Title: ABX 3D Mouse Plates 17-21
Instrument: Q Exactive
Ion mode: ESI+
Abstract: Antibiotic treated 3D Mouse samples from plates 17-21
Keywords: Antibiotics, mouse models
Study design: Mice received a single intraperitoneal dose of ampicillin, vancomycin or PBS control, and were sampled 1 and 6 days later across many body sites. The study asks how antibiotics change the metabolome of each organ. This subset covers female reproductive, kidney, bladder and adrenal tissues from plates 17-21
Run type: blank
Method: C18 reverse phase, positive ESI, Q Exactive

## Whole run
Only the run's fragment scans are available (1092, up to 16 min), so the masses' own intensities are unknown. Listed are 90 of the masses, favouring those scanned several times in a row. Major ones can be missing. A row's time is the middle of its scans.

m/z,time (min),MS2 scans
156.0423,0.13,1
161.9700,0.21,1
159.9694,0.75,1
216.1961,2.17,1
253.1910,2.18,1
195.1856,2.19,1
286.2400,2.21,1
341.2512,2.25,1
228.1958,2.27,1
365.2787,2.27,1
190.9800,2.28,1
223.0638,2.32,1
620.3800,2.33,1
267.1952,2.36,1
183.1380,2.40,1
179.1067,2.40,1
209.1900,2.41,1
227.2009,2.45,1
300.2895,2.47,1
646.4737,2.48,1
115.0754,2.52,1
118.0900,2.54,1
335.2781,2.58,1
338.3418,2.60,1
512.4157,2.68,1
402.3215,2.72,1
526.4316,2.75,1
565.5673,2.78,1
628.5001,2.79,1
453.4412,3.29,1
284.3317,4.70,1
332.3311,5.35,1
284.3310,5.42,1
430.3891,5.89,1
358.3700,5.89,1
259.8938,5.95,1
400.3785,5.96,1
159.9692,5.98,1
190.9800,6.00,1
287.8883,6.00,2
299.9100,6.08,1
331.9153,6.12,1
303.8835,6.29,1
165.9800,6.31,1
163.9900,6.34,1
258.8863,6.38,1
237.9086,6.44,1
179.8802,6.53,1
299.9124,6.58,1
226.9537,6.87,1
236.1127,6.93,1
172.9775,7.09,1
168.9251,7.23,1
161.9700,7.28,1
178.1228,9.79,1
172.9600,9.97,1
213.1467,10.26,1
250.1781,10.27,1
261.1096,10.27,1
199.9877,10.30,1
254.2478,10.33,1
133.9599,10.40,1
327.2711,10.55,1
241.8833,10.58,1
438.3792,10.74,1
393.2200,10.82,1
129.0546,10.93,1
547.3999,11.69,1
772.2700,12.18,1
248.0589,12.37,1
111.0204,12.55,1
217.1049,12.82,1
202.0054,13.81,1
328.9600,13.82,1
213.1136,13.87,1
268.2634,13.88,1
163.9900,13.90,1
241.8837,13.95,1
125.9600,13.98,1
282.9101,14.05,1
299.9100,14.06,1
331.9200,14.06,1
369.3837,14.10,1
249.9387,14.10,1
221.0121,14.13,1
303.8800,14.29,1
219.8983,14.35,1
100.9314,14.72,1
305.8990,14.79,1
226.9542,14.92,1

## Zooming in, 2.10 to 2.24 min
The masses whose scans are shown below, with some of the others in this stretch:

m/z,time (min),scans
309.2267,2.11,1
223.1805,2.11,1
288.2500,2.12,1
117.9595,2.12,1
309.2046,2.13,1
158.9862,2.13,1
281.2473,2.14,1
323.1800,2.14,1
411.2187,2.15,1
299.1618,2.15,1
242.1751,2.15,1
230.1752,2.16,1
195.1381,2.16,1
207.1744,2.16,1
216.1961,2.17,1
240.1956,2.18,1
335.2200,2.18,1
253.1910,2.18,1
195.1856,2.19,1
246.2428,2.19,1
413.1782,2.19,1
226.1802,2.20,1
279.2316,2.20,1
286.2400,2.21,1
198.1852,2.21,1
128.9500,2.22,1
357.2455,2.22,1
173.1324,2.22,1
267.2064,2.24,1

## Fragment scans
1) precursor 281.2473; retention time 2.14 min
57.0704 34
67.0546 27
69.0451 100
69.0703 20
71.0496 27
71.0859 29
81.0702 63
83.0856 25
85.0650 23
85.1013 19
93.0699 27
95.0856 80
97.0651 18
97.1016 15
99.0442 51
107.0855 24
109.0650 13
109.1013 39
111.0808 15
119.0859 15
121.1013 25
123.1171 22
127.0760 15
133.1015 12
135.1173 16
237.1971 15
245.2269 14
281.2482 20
Losses from the precursor: 2 H2O to 245.2269. Assigned ions: 109.1013 C8H13+, 99.0442 C5H7O2+, 95.0856 C7H11+, 81.0702 C6H9+, 71.0859 C5H11+, 57.0704 C4H9+. The ion is C18H33O2+. Estimated probability 1.00.

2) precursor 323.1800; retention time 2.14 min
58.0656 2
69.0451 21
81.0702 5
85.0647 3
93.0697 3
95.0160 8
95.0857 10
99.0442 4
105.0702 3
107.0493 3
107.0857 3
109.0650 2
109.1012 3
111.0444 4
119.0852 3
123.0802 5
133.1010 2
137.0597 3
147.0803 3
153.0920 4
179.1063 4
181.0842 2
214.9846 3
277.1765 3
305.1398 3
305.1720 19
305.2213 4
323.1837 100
Candidate ion formulas, none certain: C13H27N2O7+ 0.83. If right, neutral C13H26N2O7, [M+H]+. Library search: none.

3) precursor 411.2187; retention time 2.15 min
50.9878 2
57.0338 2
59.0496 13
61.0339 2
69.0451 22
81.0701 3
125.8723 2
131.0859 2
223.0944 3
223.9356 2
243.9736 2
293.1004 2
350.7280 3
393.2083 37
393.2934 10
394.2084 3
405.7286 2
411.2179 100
Losses from the precursor: H2O to 393.2083. Candidate ion formulas, none certain: C23H28FN4O2+ 0.71; C25H32ClN2O+ 0.18. If right, neutral C23H27FN4O2, [M+H]+. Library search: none.

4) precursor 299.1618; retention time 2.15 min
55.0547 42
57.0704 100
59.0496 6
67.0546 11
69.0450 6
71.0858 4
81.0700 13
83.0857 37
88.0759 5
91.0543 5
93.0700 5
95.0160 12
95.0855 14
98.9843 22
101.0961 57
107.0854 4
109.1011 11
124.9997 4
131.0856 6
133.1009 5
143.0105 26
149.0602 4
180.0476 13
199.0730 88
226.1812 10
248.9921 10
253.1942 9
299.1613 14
Fragments: 199.0730 C6H16O5P+, 101.0961 C6H13O+, 57.0704 C4H9+, 55.0547 C4H7+. [M+H]+ of C12H27O6P. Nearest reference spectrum Bis(2-butoxyethyl) hydrogen phosphate, CCCCOCCOP(=O)(O)OCCOCCCC; the fit is partial, so an isomer is as likely.

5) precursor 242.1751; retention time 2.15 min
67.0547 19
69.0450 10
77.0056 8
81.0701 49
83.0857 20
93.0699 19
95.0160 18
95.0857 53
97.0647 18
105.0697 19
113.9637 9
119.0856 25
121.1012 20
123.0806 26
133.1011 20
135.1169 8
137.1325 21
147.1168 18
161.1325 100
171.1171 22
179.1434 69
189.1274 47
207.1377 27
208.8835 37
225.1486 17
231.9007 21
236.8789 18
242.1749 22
Assigned product ions: 179.1434 C12H19O+, 161.1325 C12H17+, 95.0857 C7H11+, 81.0701 C6H9+. The ion is C13H24NO3+. Estimated probability 0.99.

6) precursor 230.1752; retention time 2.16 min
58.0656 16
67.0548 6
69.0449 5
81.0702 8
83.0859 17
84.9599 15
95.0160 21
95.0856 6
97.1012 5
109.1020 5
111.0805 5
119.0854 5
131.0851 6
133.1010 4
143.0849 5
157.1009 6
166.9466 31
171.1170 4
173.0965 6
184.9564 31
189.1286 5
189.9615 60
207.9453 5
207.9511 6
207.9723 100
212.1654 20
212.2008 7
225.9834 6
Losses from the precursor: H2O to 212.1654. Best ion formula, uncertain: C12H24NO3+. The call may need more than this one scan. Some main peaks are unassigned, so the spectrum may be mixed.

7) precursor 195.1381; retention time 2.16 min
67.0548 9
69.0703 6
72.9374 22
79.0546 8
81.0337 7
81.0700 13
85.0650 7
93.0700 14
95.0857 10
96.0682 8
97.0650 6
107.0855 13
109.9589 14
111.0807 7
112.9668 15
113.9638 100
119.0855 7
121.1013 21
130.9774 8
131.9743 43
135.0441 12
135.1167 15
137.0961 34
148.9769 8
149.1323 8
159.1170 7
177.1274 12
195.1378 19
Losses from the precursor: H2O to 177.1274, C2H4O2 to 135.1167. Fragment formulas: 137.0961 C9H13O+, 135.1167 C10H15+, 121.1013 C9H13+, 93.0700 C7H9+. The ion is C12H19O2+.

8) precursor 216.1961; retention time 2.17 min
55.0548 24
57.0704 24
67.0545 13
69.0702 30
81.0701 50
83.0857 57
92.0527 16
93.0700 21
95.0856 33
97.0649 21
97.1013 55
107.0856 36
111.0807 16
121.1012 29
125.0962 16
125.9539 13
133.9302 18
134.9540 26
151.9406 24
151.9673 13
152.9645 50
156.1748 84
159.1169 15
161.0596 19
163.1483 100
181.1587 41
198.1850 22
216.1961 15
Fragments: 163.1483 C12H19+, 156.1748 C10H22N+, 83.0857 C6H11+. The ion is C12H26NO2+. Estimated probability 1.00.

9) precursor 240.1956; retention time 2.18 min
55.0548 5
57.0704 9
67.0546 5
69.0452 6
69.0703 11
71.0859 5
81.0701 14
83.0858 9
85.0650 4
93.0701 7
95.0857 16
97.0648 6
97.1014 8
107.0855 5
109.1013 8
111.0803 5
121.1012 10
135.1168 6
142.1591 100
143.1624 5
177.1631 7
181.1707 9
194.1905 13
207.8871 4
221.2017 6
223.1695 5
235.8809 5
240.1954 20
Assigned ions: 194.1905 C13H24N+, 142.1591 C9H20N+, 121.1012 C9H13+, 95.0857 C7H11+, 81.0701 C6H9+, 69.0703 C5H9+. Best ion formula, uncertain: C14H26NO2+. Estimated probability 0.67.

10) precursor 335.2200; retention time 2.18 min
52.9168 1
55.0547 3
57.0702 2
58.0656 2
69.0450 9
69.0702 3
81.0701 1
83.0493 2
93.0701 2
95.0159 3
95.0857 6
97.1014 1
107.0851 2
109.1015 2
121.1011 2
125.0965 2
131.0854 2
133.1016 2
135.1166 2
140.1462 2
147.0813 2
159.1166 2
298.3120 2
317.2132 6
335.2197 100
Best ion formula, uncertain: C18H32NaO4+. The call may need more than this one scan. Estimated probability 0.77.
Ranked candidates for C18H32O4 [M+Na]+:
  9-hydroxy-9-[(1E,3Z)-nona-1,3-dienoxy]nonanoic acid, CCCCCC=CC=COC(O)CCCCCCCC(=O)O: 5%
  none of these: 95%

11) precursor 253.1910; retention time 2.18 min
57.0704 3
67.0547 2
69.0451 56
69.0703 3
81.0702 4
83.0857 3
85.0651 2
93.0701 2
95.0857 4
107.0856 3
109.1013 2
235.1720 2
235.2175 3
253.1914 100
Fragment formulas: 95.0857 C7H11+, 81.0702 C6H9+, 69.0451 C3H5N2+. Best ion formula, uncertain: C14H25N2O2+. Estimated probability 0.70.
Ranked candidates for C14H24N2O2 [M+H]+:
  11-imidazol-1-ylundecanoic acid, O=C(O)CCCCCCCCCCn1ccnc1: 11%
  none of these: 89%

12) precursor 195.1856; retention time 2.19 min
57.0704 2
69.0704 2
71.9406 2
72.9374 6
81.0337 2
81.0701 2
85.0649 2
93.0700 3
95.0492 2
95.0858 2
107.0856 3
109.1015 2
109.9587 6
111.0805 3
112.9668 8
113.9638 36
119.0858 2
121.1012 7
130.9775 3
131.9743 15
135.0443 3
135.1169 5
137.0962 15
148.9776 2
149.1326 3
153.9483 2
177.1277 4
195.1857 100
No formula scored well. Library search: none.

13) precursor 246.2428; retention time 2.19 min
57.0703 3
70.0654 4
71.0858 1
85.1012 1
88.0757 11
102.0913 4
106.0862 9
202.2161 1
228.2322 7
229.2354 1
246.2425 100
Fragments: 228.2322 C14H30NO+, 71.0858 C5H11+, 57.0703 C4H9+. The ion is C14H32NO2+. Estimated probability 1.00.

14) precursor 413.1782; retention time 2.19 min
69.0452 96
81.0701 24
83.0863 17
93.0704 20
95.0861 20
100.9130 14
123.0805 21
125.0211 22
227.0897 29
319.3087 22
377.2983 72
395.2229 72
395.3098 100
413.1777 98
No formula scored well. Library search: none.

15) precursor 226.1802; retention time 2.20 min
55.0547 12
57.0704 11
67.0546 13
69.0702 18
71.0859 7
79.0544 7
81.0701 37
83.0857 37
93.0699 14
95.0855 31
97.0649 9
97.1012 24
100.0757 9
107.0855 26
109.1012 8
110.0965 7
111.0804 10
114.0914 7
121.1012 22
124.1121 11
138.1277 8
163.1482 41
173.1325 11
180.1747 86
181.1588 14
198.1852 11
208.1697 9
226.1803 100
Assigned ions: 180.1747 C12H22N+, 163.1482 C12H19+, 83.0857 C6H11+, 81.0701 C6H9+. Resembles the [M+H-H2O]+ spectrum of FA 13:1;O2 (m/z 227.1642); the precursor differs by +HN -O. Ion formula C13H24NO2+. Likely change: O replaced by NH (such as acid to amide). The scaffold is a hypothesis.

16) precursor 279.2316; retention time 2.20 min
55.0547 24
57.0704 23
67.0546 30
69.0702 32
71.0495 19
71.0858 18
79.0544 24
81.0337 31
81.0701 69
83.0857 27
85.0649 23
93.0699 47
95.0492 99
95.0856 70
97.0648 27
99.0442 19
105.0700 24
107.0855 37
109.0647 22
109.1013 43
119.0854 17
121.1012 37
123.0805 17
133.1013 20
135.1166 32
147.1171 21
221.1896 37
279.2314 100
Assigned ions: 95.0856 C7H11+, 95.0492 C6H7O+. The ion is C18H31O2+. Estimated probability 1.00. Class: Fatty Acyls.

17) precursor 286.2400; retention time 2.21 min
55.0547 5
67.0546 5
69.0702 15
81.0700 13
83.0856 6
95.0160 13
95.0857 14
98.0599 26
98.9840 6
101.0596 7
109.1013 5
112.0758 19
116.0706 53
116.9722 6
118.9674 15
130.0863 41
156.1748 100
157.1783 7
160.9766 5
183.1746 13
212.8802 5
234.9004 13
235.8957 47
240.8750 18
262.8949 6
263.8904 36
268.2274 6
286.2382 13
No formula scored well. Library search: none.

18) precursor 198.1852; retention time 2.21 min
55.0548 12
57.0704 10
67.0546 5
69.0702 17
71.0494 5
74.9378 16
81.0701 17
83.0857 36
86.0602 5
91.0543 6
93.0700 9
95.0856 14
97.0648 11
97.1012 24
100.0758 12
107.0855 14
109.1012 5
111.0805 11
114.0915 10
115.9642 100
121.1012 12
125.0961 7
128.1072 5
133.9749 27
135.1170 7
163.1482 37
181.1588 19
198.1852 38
Losses from the precursor: NH3 to 181.1588, H2O + NH3 to 163.1482. Fragments: 163.1482 C12H19+, 83.0857 C6H11+. The ion is C12H24NO+. Estimated probability 0.99.

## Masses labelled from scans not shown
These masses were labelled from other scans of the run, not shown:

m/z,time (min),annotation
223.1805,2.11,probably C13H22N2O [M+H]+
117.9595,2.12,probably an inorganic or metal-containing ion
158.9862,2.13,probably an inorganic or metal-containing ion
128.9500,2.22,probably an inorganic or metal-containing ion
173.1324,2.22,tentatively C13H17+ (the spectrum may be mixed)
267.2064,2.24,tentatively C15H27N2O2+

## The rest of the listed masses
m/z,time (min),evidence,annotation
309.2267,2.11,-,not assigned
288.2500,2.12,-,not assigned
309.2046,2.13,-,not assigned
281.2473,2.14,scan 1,C18H33O2+
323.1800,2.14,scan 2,not assigned
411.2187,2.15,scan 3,not assigned
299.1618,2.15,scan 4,"tentatively Bis(2-butoxyethyl) hydrogen phosphate or an isomer, C12H27O6P [M+H]+, usually a lab contaminant"
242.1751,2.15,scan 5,C13H24NO3+
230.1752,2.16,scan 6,tentatively C12H24NO3+ (the spectrum may be mixed)
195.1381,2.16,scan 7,probably C12H19O2+
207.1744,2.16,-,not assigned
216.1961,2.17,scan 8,C12H26NO2+
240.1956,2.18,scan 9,tentatively C14H26NO2+
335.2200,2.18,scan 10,tentatively C18H32NaO4+
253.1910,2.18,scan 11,tentatively C14H25N2O2+
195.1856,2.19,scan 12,not assigned
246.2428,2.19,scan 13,C14H32NO2+
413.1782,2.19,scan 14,not assigned
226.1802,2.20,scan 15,C13H24NO2+
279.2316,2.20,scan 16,C18H31O2+
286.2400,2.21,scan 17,not assigned
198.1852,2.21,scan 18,C12H24NO+
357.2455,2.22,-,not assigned